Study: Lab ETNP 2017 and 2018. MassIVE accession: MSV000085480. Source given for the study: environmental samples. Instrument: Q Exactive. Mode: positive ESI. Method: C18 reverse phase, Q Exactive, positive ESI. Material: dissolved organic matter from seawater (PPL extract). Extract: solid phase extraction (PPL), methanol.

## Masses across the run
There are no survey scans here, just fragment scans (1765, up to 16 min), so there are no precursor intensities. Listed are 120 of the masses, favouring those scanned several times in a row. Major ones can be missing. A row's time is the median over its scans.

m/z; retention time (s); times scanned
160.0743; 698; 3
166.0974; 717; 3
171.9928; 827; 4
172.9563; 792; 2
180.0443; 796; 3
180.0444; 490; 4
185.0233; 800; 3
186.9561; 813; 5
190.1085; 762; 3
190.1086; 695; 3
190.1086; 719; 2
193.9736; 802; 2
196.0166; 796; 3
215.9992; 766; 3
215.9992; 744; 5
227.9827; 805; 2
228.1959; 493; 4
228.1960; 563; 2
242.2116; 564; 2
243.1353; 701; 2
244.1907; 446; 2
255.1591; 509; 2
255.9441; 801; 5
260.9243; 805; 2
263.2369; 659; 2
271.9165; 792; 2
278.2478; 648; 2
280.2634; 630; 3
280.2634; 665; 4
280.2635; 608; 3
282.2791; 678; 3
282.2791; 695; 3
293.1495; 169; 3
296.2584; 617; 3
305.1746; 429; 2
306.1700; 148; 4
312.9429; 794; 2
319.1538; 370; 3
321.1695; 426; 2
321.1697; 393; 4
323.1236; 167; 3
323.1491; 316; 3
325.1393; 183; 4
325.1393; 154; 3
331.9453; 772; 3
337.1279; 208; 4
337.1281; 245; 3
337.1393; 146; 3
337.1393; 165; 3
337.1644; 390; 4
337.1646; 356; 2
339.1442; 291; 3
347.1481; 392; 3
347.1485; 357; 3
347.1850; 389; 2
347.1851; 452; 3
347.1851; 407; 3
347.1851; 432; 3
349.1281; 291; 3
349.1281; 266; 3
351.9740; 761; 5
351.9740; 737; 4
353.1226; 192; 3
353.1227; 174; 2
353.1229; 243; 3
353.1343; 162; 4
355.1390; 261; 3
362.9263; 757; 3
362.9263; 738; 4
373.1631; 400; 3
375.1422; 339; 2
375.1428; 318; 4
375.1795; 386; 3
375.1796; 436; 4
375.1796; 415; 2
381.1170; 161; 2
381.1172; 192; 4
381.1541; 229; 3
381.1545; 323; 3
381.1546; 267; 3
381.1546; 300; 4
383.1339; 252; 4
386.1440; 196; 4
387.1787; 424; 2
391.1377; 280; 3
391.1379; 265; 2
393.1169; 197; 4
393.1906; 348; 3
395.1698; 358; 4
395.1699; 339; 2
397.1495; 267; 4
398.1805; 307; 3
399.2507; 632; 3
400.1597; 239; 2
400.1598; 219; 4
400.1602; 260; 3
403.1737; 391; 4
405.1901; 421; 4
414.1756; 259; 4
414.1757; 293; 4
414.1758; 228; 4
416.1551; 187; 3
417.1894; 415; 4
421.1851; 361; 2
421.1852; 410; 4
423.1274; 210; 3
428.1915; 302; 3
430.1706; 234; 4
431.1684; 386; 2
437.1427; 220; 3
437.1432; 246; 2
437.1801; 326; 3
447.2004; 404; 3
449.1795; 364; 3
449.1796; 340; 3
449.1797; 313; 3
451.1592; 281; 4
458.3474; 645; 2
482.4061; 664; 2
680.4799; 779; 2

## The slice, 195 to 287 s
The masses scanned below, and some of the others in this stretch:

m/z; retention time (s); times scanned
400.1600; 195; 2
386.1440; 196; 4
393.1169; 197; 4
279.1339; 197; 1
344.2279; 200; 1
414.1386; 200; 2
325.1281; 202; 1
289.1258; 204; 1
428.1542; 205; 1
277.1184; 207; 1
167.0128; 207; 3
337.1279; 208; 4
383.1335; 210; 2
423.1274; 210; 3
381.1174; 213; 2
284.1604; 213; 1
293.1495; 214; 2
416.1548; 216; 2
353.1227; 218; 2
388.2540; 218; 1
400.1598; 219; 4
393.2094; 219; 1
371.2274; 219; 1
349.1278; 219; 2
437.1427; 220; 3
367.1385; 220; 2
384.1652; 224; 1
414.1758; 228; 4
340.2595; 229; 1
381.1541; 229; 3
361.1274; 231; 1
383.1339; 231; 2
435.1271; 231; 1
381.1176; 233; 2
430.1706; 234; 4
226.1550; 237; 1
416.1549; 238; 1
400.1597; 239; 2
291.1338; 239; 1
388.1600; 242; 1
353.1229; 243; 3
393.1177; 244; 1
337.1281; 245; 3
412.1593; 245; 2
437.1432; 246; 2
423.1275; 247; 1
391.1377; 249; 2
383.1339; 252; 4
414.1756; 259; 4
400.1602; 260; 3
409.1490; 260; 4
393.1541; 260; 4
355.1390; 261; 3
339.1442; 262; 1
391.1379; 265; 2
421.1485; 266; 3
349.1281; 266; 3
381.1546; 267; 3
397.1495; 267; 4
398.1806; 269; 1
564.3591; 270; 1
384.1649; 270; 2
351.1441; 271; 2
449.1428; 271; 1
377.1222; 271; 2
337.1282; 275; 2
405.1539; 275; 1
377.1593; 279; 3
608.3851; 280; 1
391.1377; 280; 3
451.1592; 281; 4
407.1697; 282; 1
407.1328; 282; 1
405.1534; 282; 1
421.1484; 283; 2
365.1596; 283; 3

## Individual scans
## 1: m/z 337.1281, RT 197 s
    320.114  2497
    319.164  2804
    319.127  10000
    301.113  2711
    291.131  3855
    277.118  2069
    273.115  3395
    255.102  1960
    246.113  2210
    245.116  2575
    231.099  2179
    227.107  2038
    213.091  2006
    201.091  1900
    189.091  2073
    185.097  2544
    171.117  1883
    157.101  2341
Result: Fragments with one fitting formula: 171.117 C13H15+, 157.101 C12H13+. Formula: undetermined. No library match.

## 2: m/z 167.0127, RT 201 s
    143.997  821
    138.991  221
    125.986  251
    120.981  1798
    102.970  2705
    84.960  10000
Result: Likely inorganic or metal-containing ion. Confidence 0.80.

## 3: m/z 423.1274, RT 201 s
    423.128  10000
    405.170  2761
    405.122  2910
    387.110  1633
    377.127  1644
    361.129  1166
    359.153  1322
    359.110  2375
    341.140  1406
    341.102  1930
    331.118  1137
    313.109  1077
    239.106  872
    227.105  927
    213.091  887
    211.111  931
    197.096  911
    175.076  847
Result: Tentative composition C20H23O10+. This scan alone may not settle the call.

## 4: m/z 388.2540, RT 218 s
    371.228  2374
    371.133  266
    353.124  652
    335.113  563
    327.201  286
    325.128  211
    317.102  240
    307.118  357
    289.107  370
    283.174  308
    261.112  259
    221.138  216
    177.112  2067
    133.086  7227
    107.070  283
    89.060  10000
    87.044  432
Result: [M+NH4]+ of C16H34O9, probably Octaethylene glycol, OCCOCCOCCOCCOCCOCCOCCOCCO. Confidence 0.88.
Candidates for C16H34O9 [M+NH4]+, with the chance of each: Octaethylene glycol, OCCOCCOCCOCCOCCOCCOCCOCCO 0.88 | other 0.12
Assigned peaks: 371.228 C16H35O9+ (loss of NH3) | 177.112 C8H17O4+ from *CCOCCOCCOCCO | 133.086 C6H13O3+ from *CCOCCOCCO | 89.060 C4H9O2+ from *CCOCCO | 87.044 C4H7O2+

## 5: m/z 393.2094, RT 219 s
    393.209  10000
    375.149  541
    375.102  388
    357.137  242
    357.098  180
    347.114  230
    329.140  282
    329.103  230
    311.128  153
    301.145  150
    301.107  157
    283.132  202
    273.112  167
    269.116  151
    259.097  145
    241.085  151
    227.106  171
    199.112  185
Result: Comes out with scan 4, and together they fit one molecule, C16H34O9, as [M+NH4]+ there and [M+Na]+ here. That would make the ion C16H34NaO9+.

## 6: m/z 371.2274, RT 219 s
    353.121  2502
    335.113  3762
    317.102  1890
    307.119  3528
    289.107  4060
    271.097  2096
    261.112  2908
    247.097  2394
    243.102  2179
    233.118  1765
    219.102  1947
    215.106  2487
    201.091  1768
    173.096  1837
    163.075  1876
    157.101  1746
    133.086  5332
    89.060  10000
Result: Appears at about the same time as scan 4, and the two masses fit one molecule, C16H34O9, as [M+NH4]+ there and [M+H]+ here. So this ion is probably C16H35O9+.

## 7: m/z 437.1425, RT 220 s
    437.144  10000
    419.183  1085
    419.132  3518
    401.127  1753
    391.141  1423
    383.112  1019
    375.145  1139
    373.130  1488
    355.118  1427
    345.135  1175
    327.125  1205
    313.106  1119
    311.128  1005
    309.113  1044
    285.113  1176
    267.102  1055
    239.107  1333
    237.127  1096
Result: Precursor loses H2O to 419.132, 3 H2O to 383.112. Formula: undetermined. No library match.

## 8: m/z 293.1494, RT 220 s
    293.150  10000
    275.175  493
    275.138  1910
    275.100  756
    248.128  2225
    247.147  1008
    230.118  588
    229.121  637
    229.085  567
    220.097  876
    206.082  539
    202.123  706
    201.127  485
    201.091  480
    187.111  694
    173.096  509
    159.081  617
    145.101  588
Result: Likely formula C15H20N2O4 ([M+H]+, ion C15H21N2O4+). Confidence 0.72.
Candidates for C15H20N2O4 [M+H]+, with the chance of each: Bripiodionen, CC(C)C1OC(=C2C(=O)C(CC(N)=O)N=C2O)C=CC1C 0.06 | Epiderstatin, CC1CC(C)C(O)=NC1=CC(=O)CC1CC(=O)N=C(O)C1 0.05 | other 0.89
Assigned peaks: 293.150 C15H21N2O4+ precursor | 248.128 C14H18NO3+ (loss of CH3NO) | 230.118 C14H16NO2+ (loss of CH5NO2) | 220.097 C12H14NO3+ (loss of C3H7NO) | 206.082 C11H12NO3+ (loss of C4H9NO) | 202.123 C13H16NO+ (loss of C2H5NO3) | 201.127 C14H17O+ (loss of CH4N2O3) | 201.091 C13H13O2+ (loss of C2H8N2O2) | 187.111 C13H15O+ (loss of C2H6N2O3) | 173.096 C12H13O+ (loss of C3H8N2O3) | 159.081 C11H11O+ (loss of C4H10N2O3) | 145.101 C11H13+ (loss of C4H8N2O4)

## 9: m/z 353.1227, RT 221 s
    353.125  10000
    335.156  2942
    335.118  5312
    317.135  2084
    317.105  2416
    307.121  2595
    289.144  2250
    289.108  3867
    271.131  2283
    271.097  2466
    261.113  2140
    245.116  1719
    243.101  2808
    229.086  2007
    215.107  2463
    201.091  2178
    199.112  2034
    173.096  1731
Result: Tentative composition C17H21O8+. Confidence 0.60.
Assigned peaks: 353.125 C17H21O8+ precursor | 289.108 C16H17O5+ (loss of CH2O2 + H2O) | 271.097 C16H15O4+ | 261.113 C15H17O4+ (loss of C2H4O4) | 243.101 C15H15O3+ (loss of C2H6O5) | 229.086 C14H13O3+ (loss of C3H8O5) | 215.107 C14H15O2+ (loss of C3H6O6) | 201.091 C13H13O2+ (loss of C4H8O6) | 199.112 C14H15O+ (loss of C3H6O7) | 173.096 C12H13O+ (loss of C5H8O7)

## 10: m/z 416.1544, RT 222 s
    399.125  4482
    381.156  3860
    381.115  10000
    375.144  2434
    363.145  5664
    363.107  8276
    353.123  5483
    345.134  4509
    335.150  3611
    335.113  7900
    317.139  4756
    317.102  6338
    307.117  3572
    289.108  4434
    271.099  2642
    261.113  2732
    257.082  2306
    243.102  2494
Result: Likely formula C18H22O10 ([M+NH4]+, ion C18H26NO10+). Confidence 0.98.
Assigned peaks: 363.107 C18H19O8+ (loss of 2 H2O + NH3) | 353.123 C17H21O8+ (loss of CH5NO2) | 335.113 C17H19O7+ | 317.102 C17H17O6+ | 307.117 C16H19O6+ (loss of C2H7NO4) | 289.108 C16H17O5+ | 261.113 C15H17O4+ (loss of C3H9NO6) | 257.082 C15H13O4+ | 243.102 C15H15O3+

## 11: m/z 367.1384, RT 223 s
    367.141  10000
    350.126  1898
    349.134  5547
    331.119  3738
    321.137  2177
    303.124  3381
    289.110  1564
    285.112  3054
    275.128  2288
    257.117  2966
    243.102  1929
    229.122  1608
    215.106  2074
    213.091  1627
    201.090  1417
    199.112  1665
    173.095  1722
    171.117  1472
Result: Precursor loses CH2O2 + H2O to 303.124. Fragments with one fitting formula: 171.117 C13H15+. Formula: undetermined. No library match.

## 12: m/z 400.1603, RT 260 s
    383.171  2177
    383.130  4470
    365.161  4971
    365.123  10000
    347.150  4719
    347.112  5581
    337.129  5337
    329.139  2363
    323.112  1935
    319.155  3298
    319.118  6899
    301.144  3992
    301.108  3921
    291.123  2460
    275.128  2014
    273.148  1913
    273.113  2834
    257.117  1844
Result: Likely formula C18H22O9 ([M+NH4]+, ion C18H26NO9+). Confidence 0.98.
Assigned peaks: 365.123 C18H21O8+ (loss of H2O + NH3) | 347.112 C18H19O7+ (loss of 2 H2O + NH3) | 337.129 C17H21O7+ (loss of CH5NO2) | 323.112 C16H19O7+ (loss of C2H7NO2) | 319.118 C17H19O6+ | 301.108 C17H17O5+ | 291.123 C16H19O5+ (loss of C2H7NO4) | 275.128 C16H19O4+ (loss of C2H7NO5) | 273.148 C17H21O3+ (loss of CH5NO6) | 273.113 C16H17O4+ | 257.117 C16H17O3+

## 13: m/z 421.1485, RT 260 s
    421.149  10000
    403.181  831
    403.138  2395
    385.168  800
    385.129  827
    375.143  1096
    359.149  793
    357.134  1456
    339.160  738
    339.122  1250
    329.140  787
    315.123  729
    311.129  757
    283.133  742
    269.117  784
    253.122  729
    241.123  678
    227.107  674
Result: The ion is C21H25O9+. Confidence 0.92.
Assigned peaks: 421.149 C21H25O9+ precursor | 403.138 C21H23O8+ (loss of H2O) | 385.129 C21H21O7+ (loss of 2 H2O) | 359.149 C20H23O6+ (loss of CH2O3) | 357.134 C20H21O6+ (loss of CH2O2 + H2O) | 339.122 C20H19O5+ | 315.123 C18H19O5+ (loss of C3H6O4) | 311.129 C19H19O4+ (loss of C2H6O5) | 283.133 C18H19O3+ (loss of C3H6O6) | 269.117 C17H17O3+ (loss of C4H8O6) | 253.122 C17H17O2+ (loss of C4H8O7) | 241.123 C16H17O2+ (loss of C5H8O7) | 227.107 C15H15O2+ (loss of C6H10O7)

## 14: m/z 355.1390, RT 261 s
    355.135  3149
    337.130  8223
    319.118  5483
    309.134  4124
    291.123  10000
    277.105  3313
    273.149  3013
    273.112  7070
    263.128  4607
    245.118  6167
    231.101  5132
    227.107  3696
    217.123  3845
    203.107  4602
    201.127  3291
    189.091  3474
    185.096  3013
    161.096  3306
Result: Likely formula C17H22O8 ([M+H]+, ion C17H23O8+). Confidence 0.94.
Assigned peaks: 355.135 C17H23O8+ precursor | 319.118 C17H19O6+ (loss of 2 H2O) | 309.134 C16H21O6+ (loss of CH2O2) | 291.123 C16H19O5+ (loss of CH2O2 + H2O) | 273.112 C16H17O4+ | 263.128 C15H19O4+ (loss of C2H4O4) | 245.118 C15H17O3+ (loss of C2H6O5) | 231.101 C14H15O3+ (loss of C3H8O5) | 227.107 C15H15O2+ | 217.123 C14H17O2+ (loss of C3H6O6) | 203.107 C13H15O2+ (loss of C4H8O6) | 201.127 C14H17O+ (loss of C3H6O7) | 189.091 C12H13O2+ (loss of C5H10O6) | 185.096 C13H13O+ (loss of C4H10O7) | 161.096 C11H13O+ (loss of C6H10O7)

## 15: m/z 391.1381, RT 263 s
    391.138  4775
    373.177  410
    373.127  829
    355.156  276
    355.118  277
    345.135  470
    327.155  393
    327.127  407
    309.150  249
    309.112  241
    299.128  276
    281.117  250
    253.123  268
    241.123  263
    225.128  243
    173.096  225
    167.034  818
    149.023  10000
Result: Tentative composition C20H23O8+. This ion alone may not settle the call. Confidence 0.86.
Assigned peaks: 391.138 C20H23O8+ precursor | 167.034 C8H7O4+ | 149.023 C8H5O3+

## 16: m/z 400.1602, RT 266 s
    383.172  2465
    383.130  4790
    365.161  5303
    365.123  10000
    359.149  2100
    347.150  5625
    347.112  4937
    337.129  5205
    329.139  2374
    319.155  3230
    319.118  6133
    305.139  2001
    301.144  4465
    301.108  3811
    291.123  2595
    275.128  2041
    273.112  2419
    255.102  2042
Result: Likely formula C18H22O9 ([M+NH4]+, ion C18H26NO9+). Confidence 0.98.
Assigned peaks: 365.123 C18H21O8+ (loss of H2O + NH3) | 347.112 C18H19O7+ (loss of 2 H2O + NH3) | 337.129 C17H21O7+ (loss of CH5NO2) | 319.118 C17H19O6+ | 305.139 C17H21O5+ (loss of CH5NO4) | 301.108 C17H17O5+ | 291.123 C16H19O5+ (loss of C2H7NO4) | 275.128 C16H19O4+ (loss of C2H7NO5) | 273.112 C16H17O4+ | 255.102 C16H15O3+

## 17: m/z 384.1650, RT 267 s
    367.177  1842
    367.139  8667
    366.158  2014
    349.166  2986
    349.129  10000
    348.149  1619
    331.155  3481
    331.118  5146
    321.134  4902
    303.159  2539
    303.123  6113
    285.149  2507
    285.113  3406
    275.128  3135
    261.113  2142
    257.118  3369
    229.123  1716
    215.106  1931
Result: The ion is C18H26NO8+. Confidence 1.00.
Assigned peaks: 367.139 C18H23O8+ (loss of NH3) | 349.129 C18H21O7+ (loss of H2O + NH3) | 331.118 C18H19O6+ (loss of 2 H2O + NH3) | 321.134 C17H21O6+ (loss of CH5NO2) | 303.123 C17H19O5+ | 285.113 C17H17O4+ | 275.128 C16H19O4+ (loss of C2H7NO4) | 261.113 C15H17O4+ (loss of C3H9NO4) | 257.118 C16H17O3+ | 229.123 C15H17O2+ (loss of C3H9NO6) | 215.106 C14H15O2+ (loss of C4H11NO6)

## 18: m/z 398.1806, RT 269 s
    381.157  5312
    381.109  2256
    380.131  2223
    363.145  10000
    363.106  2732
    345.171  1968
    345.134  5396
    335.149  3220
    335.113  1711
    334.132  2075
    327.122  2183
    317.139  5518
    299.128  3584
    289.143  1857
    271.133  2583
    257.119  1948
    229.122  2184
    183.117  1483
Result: Likely formula C19H24O8 ([M+NH4]+, ion C19H28NO8+). Confidence 0.94.
Assigned peaks: 363.145 C19H23O7+ (loss of H2O + NH3) | 345.134 C19H21O6+ (loss of 2 H2O + NH3) | 335.149 C18H23O6+ (loss of CH5NO2) | 335.113 C17H19O7+ | 327.122 C19H19O5+ | 317.139 C18H21O5+ | 299.128 C18H19O4+ | 289.143 C17H21O4+ (loss of C2H7NO4) | 271.133 C17H19O3+ | 229.122 C15H17O2+ (loss of C4H11NO6) | 183.117 C14H15+

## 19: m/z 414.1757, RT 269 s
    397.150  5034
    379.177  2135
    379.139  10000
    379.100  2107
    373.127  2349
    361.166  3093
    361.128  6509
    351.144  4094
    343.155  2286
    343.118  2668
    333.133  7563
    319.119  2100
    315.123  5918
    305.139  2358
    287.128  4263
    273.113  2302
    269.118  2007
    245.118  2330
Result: Likely formula C19H24O9 ([M+NH4]+, ion C19H28NO9+). Confidence 0.98.
Assigned peaks: 397.150 C19H25O9+ (loss of NH3) | 379.139 C19H23O8+ (loss of H2O + NH3) | 361.128 C19H21O7+ (loss of 2 H2O + NH3) | 351.144 C18H23O7+ (loss of CH5NO2) | 343.118 C19H19O6+ | 333.133 C18H21O6+ | 319.119 C17H19O6+ | 315.123 C18H19O5+ | 305.139 C17H21O5+ (loss of C2H7NO4) | 287.128 C17H19O4+ | 273.113 C16H17O4+ | 269.118 C17H17O3+ | 245.118 C15H17O3+ (loss of C4H11NO6)

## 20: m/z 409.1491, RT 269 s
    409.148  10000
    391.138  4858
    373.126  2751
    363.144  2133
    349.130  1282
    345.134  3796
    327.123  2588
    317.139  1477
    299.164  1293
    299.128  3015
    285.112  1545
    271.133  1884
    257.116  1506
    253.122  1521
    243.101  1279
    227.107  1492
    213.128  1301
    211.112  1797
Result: The ion is C20H25O9+. Confidence 1.00.
Assigned peaks: 409.148 C20H25O9+ precursor | 391.138 C20H23O8+ (loss of H2O) | 363.144 C19H23O7+ (loss of CH2O2) | 345.134 C19H21O6+ (loss of CH2O2 + H2O) | 327.123 C19H19O5+ | 317.139 C18H21O5+ (loss of C2H4O4) | 299.128 C18H19O4+ (loss of C2H6O5) | 285.112 C17H17O4+ (loss of C3H8O5) | 271.133 C17H19O3+ (loss of C3H6O6) | 253.122 C17H17O2+ (loss of C3H8O7) | 243.101 C15H15O3+ (loss of C5H10O6) | 227.107 C15H15O2+ (loss of C5H10O7) | 213.128 C15H17O+ (loss of C5H8O8) | 211.112 C15H15O+ (loss of C5H10O8)

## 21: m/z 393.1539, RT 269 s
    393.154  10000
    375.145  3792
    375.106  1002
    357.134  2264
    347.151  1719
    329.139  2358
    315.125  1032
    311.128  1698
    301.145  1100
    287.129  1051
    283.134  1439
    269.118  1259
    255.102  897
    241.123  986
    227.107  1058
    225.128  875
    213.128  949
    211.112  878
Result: The ion is C20H25O8+. Confidence 1.00.
Assigned peaks: 393.154 C20H25O8+ precursor | 375.145 C20H23O7+ (loss of H2O) | 357.134 C20H21O6+ (loss of 2 H2O) | 329.139 C19H21O5+ (loss of CH2O2 + H2O) | 311.128 C19H19O4+ | 287.129 C17H19O4+ (loss of C3H6O4) | 283.134 C18H19O3+ (loss of C2H6O5) | 269.118 C17H17O3+ (loss of C3H8O5) | 255.102 C16H15O3+ (loss of C4H10O5) | 241.123 C16H17O2+ (loss of C4H8O6) | 227.107 C15H15O2+ (loss of C5H10O6) | 225.128 C16H17O+ (loss of C4H8O7) | 213.128 C15H17O+ (loss of C5H8O7) | 211.112 C15H15O+ (loss of C5H10O7)

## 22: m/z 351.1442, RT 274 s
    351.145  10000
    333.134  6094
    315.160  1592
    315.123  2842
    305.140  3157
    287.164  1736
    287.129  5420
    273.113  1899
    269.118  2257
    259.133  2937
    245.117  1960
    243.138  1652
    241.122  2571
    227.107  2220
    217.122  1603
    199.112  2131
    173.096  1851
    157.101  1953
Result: Likely formula C18H22O7 ([M+H]+, ion C18H23O7+). Confidence 0.92.
Candidates for C18H22O7 [M+H]+, with the chance of each: CC(O)C1OC(=O)C=C2C3(C)C(O)CCC4(C)C(=O)OC(C43)C3OC213 0.07 | CC1C(=O)OC2CC34C5CC(C(C)(C)C)C3C(=O)OC4(C(=O)O5)C21O 0.03 | other 0.90
Assigned peaks: 351.145 C18H23O7+ precursor | 333.134 C18H21O6+ (loss of H2O) | 315.123 C18H19O5+ (loss of 2 H2O) | 287.129 C17H19O4+ (loss of CH2O2 + H2O) | 269.118 C17H17O3+ | 259.133 C16H19O3+ (loss of C2H4O4) | 245.117 C15H17O3+ (loss of C3H6O4) | 243.138 C16H19O2+ (loss of C2H4O5) | 241.122 C16H17O2+ (loss of C2H6O5) | 227.107 C15H15O2+ (loss of C3H8O5) | 217.122 C14H17O2+ (loss of C4H6O5) | 199.112 C14H15O+ (loss of C4H8O6) | 173.096 C12H13O+ (loss of C6H10O6) | 157.101 C12H13+ (loss of C6H10O7)

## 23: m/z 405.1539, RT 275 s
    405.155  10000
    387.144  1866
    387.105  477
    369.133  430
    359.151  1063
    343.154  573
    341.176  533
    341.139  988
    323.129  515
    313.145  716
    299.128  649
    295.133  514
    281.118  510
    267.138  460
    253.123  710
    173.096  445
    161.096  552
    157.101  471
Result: The ion is C21H25O8+. Confidence 1.00.
Assigned peaks: 405.155 C21H25O8+ precursor | 387.144 C21H23O7+ (loss of H2O) | 369.133 C21H21O6+ (loss of 2 H2O) | 343.154 C20H23O5+ (loss of CH2O3) | 341.139 C20H21O5+ (loss of CH2O2 + H2O) | 299.128 C18H19O4+ (loss of C3H6O4) | 295.133 C19H19O3+ (loss of C2H6O5) | 281.118 C18H17O3+ (loss of C3H8O5) | 267.138 C18H19O2+ (loss of C3H6O6) | 253.123 C17H17O2+ (loss of C4H8O6) | 173.096 C12H13O+ | 161.096 C11H13O+ | 157.101 C12H13+

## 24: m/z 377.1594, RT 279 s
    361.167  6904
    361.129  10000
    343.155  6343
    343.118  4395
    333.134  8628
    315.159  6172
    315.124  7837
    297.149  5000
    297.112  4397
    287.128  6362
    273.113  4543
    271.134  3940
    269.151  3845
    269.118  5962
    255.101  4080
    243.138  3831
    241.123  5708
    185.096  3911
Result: The ion is C20H25O7+. Confidence 0.96.
Assigned peaks: 361.129 C19H21O7+ (loss of CH4) | 343.118 C19H19O6+ | 333.134 C18H21O6+ (loss of C2H4O) | 315.159 C19H23O4+ (loss of CH2O3) | 315.124 C18H19O5+ (loss of C2H6O2) | 297.149 C19H21O3+ (loss of CH4O4) | 297.112 C18H17O4+ | 287.128 C17H19O4+ (loss of C3H6O3) | 273.113 C16H17O4+ (loss of C4H8O3) | 271.134 C17H19O3+ (loss of C3H6O4) | 269.118 C17H17O3+ (loss of C3H8O4) | 255.101 C16H15O3+ (loss of C4H10O4) | 243.138 C16H19O2+ (loss of C4H6O5) | 241.123 C16H17O2+ (loss of C4H8O5) | 185.096 C13H13O+ (loss of C7H12O6)

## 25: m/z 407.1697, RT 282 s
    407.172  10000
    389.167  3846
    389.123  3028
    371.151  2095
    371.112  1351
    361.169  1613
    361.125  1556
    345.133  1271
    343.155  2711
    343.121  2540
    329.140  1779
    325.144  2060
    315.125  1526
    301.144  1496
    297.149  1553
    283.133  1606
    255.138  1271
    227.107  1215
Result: Likely formula C21H26O8 ([M+H]+, ion C21H27O8+). Confidence 0.74.
Assigned peaks: 407.172 C21H27O8+ precursor | 345.133 C19H21O6+ (loss of C2H6O2) | 343.155 C20H23O5+ (loss of CH2O2 + H2O) | 325.144 C20H21O4+ | 301.144 C18H21O4+ (loss of C3H6O4) | 297.149 C19H21O3+ (loss of C2H6O5) | 283.133 C18H19O3+ (loss of C3H8O5) | 255.138 C17H19O2+ (loss of C4H8O6) | 227.107 C15H15O2+ (loss of C6H12O6)

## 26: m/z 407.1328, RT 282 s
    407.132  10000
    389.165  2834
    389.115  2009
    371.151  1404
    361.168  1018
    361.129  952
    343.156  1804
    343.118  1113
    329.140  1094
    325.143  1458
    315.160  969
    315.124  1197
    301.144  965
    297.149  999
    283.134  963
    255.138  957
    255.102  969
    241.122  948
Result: Tentative composition C20H23O9+. This scan alone may not settle the call. Confidence 0.81.
Assigned peaks: 407.132 C20H23O9+ precursor | 361.129 C19H21O7+ (loss of CH2O2) | 343.118 C19H19O6+ (loss of CH2O2 + H2O) | 301.144 C18H21O4+ (loss of C2H2O5) | 283.134 C18H19O3+ (loss of C2H4O6) | 255.138 C17H19O2+ (loss of C3H4O7) | 255.102 C16H15O3+ (loss of C4H8O6) | 241.122 C16H17O2+ (loss of C4H6O7)

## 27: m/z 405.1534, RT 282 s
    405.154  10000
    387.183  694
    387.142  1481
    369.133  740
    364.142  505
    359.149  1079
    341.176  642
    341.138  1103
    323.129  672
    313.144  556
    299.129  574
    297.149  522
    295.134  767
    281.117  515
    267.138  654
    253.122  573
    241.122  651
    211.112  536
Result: Tentative composition C21H25O8+. Possibly formed in the source. Confidence 0.83.
Assigned peaks: 405.154 C21H25O8+ precursor | 369.133 C21H21O6+ (loss of 2 H2O) | 359.149 C20H23O6+ (loss of CH2O2) | 341.138 C20H21O5+ (loss of CH2O2 + H2O) | 323.129 C20H19O4+ | 313.144 C19H21O4+ (loss of C2H4O4) | 297.149 C19H21O3+ (loss of C2H4O5) | 281.117 C18H17O3+ (loss of C3H8O5) | 267.138 C18H19O2+ (loss of C3H6O6) | 253.122 C17H17O2+ (loss of C4H8O6) | 241.122 C16H17O2+ (loss of C5H8O6) | 211.112 C15H15O+ (loss of C6H10O7)

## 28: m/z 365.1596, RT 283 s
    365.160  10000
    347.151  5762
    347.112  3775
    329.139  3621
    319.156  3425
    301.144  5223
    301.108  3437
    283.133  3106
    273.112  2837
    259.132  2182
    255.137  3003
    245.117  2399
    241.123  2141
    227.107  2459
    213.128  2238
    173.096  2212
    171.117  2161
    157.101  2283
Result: Likely formula C19H24O7 ([M+H]+, ion C19H25O7+). Confidence 0.90.
Assigned peaks: 365.160 C19H25O7+ precursor | 329.139 C19H21O5+ (loss of 2 H2O) | 301.144 C18H21O4+ (loss of CH2O2 + H2O) | 301.108 C17H17O5+ | 283.133 C18H19O3+ | 273.112 C16H17O4+ (loss of C3H8O3) | 255.137 C17H19O2+ (loss of C2H6O5) | 245.117 C15H17O3+ (loss of C4H8O4) | 241.123 C16H17O2+ (loss of C3H8O5) | 227.107 C15H15O2+ (loss of C4H10O5) | 213.128 C15H17O+ (loss of C4H8O6) | 173.096 C12H13O+ (loss of C7H12O6) | 171.117 C13H15+ (loss of C6H10O7) | 157.101 C12H13+

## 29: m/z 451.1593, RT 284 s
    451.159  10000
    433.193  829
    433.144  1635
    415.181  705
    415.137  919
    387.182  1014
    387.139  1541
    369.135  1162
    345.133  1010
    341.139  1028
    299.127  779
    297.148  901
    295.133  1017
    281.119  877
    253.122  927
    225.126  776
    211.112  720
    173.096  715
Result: Likely formula C22H26O10 ([M+H]+, ion C22H27O10+). This scan alone may not settle the call. Confidence 0.79.
Assigned peaks: 451.159 C22H27O10+ precursor | 345.133 C19H21O6+ (loss of C3H6O4) | 341.139 C20H21O5+ (loss of C2H6O5) | 297.148 C19H21O3+ (loss of C3H6O7) | 295.133 C19H19O3+ (loss of C3H8O7) | 253.122 C17H17O2+ (loss of C5H10O8) | 211.112 C15H15O+ | 173.096 C12H13O+

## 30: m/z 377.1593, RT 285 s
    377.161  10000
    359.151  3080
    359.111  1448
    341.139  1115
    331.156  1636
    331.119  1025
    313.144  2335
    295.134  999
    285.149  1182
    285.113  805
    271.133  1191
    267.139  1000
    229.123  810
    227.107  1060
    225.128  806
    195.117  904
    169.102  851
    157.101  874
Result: Likely formula C20H24O7 ([M+H]+, ion C20H25O7+). Confidence 0.76.
Candidates for C20H24O7 [M+H]+, with the chance of each: Ailanthone, C=C1C(O)C2(O)OCC34C(CC5C(C)=CC(=O)C(O)C5(C)C23)OC(=O)CC14 0.07 | CC1C(=O)OC2CC34C5CC(C(C)(C)C)C36CC(=O)OC6OC4(C(=O)O5)C21 0.05 | Shinjudilactone, CC1=CC(=O)C(O)C2(C)C1CC1OC(=O)CC3C(C)C4(O)C(=O)OCC13C42 0.05 | other 0.83
Assigned peaks: 377.161 C20H25O7+ precursor | 341.139 C20H21O5+ (loss of 2 H2O) | 331.119 C18H19O6+ (loss of C2H6O) | 313.144 C19H21O4+ (loss of CH2O2 + H2O) | 295.134 C19H19O3+ | 285.149 C18H21O3+ (loss of C2H4O4) | 285.113 C17H17O4+ (loss of C3H8O3) | 271.133 C17H19O3+ (loss of C3H6O4) | 267.139 C18H19O2+ (loss of C2H6O5) | 229.123 C15H17O2+ (loss of C5H8O5) | 227.107 C15H15O2+ (loss of C5H10O5) | 225.128 C16H17O+ (loss of C4H8O6) | 195.117 C15H15+ (loss of C5H10O7) | 169.102 C13H13+ | 157.101 C12H13+

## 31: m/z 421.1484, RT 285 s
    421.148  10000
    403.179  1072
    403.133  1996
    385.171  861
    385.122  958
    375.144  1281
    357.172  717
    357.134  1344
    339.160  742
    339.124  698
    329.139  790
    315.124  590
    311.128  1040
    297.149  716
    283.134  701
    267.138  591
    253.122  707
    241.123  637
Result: The ion is C21H25O9+. Confidence 0.92.
Assigned peaks: 421.148 C21H25O9+ precursor | 375.144 C20H23O7+ (loss of CH2O2) | 357.134 C20H21O6+ (loss of CH2O2 + H2O) | 339.124 C20H19O5+ | 329.139 C19H21O5+ (loss of C2H4O4) | 311.128 C19H19O4+ (loss of C2H6O5) | 297.149 C19H21O3+ (loss of C2H4O6) | 267.138 C18H19O2+ (loss of C3H6O7) | 253.122 C17H17O2+ (loss of C4H8O7) | 241.123 C16H17O2+ (loss of C5H8O7)

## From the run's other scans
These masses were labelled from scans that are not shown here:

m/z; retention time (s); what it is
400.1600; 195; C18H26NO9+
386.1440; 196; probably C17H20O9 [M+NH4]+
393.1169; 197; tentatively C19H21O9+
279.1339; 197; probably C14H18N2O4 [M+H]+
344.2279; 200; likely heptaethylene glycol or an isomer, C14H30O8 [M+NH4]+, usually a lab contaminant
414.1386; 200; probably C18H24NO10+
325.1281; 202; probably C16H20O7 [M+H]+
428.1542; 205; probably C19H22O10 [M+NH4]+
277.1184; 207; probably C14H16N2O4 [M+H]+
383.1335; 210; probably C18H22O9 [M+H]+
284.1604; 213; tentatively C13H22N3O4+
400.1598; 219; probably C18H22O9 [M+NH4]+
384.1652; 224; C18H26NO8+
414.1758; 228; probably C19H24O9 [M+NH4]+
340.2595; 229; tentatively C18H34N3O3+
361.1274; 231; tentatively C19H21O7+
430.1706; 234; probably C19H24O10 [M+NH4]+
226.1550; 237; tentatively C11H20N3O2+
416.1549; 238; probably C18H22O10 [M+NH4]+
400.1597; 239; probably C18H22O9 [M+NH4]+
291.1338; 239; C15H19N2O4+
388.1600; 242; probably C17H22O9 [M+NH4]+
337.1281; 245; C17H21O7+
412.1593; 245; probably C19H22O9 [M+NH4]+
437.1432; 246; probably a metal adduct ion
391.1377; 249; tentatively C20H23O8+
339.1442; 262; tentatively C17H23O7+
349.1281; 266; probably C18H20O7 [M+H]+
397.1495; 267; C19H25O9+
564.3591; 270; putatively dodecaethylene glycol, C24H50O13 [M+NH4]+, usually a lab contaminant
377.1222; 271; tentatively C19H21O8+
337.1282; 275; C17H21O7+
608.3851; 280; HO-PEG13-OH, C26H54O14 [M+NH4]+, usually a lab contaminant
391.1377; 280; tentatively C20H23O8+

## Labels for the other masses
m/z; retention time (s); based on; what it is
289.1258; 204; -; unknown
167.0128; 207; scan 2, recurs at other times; probably an inorganic or metal-containing ion (perhaps background, or a peak's tail)
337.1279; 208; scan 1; unknown
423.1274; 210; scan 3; tentatively C20H23O10+
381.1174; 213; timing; probably [M+H-H2O]+ of the molecule that gives 416.1548 (C18H22O10)
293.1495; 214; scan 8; probably C15H20N2O4 [M+H]+
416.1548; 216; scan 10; probably C18H22O10 [M+NH4]+
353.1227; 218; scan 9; tentatively C17H21O8+
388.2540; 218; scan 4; likely Octaethylene glycol, C16H34O9 [M+NH4]+, usually a lab contaminant
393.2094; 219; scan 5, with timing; probably [M+Na]+ of the molecule that gives 388.2540 (likely Octaethylene glycol), usually a lab contaminant
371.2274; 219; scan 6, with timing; probably [M+H]+ of the molecule that gives 388.2540 (likely Octaethylene glycol), usually a lab contaminant
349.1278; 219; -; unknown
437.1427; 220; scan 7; unknown
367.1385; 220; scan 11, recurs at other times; unknown (perhaps background, or a peak's tail)
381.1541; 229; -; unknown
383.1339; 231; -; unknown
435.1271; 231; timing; probably [M+Na]+ of the molecule that gives 430.1706 (C19H24O10)
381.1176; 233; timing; probably [M+H-H2O]+ of the molecule that gives 416.1549 (C18H22O10)
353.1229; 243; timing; probably [M+H-H2O]+ of the molecule that gives 388.1600 (C17H22O9)
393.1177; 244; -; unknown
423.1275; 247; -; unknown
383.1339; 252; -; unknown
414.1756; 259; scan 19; probably C19H24O9 [M+NH4]+
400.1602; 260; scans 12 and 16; probably C18H22O9 [M+NH4]+
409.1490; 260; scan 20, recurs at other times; C20H25O9+ (perhaps background, or a peak's tail)
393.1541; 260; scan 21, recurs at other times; C20H25O8+ (perhaps background, or a peak's tail)
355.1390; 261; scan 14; probably C17H22O8 [M+H]+
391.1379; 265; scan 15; tentatively C20H23O8+
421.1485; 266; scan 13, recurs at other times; C21H25O9+ (perhaps background, or a peak's tail)
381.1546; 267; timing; probably [M+H]+ of the molecule that gives 398.1806 (C19H24O8)
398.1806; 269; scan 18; probably C19H24O8 [M+NH4]+
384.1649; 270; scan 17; C18H26NO8+
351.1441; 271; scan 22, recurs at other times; probably C18H22O7 [M+H]+ (perhaps background, or a peak's tail)
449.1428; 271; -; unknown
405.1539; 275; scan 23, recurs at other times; C21H25O8+ (perhaps background, or a peak's tail)
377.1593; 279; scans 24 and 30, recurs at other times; probably C20H24O7 [M+H]+ (perhaps background, or a peak's tail)
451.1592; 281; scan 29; probably C22H26O10 [M+H]+
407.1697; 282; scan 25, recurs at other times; probably C21H26O8 [M+H]+ (perhaps background, or a peak's tail)
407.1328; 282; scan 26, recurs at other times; tentatively C20H23O9+ (perhaps background, or a peak's tail)
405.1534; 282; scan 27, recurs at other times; tentatively C21H25O8+ (perhaps background, or a peak's tail)
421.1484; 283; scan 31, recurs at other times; C21H25O9+ (perhaps background, or a peak's tail)
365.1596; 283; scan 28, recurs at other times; probably C19H24O7 [M+H]+ (perhaps background, or a peak's tail)

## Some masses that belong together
- At 216 s, 2 masses probably come from one molecule, C18H22O10: 416.1548 [M+NH4]+ and 381.1174 [M+H-H2O]+.
- At 218 s, 3 masses probably come from one molecule, likely Octaethylene glycol (C16H34O9), usually a lab contaminant: 388.2540 [M+NH4]+, 371.2274 [M+H]+ and 393.2094 [M+Na]+.
- At 234 s, 2 masses probably come from one molecule, C19H24O10: 430.1706 [M+NH4]+ and 435.1271 [M+Na]+.
- At 238 s, 2 masses probably come from one molecule, C18H22O10: 416.1549 [M+NH4]+ and 381.1176 [M+H-H2O]+.
- At 242 s, 2 masses probably come from one molecule, C17H22O9: 388.1600 [M+NH4]+ and 353.1229 [M+H-H2O]+.
- At 269 s, 2 masses probably come from one molecule, C19H24O8: 398.1806 [M+NH4]+ and 381.1546 [M+H]+.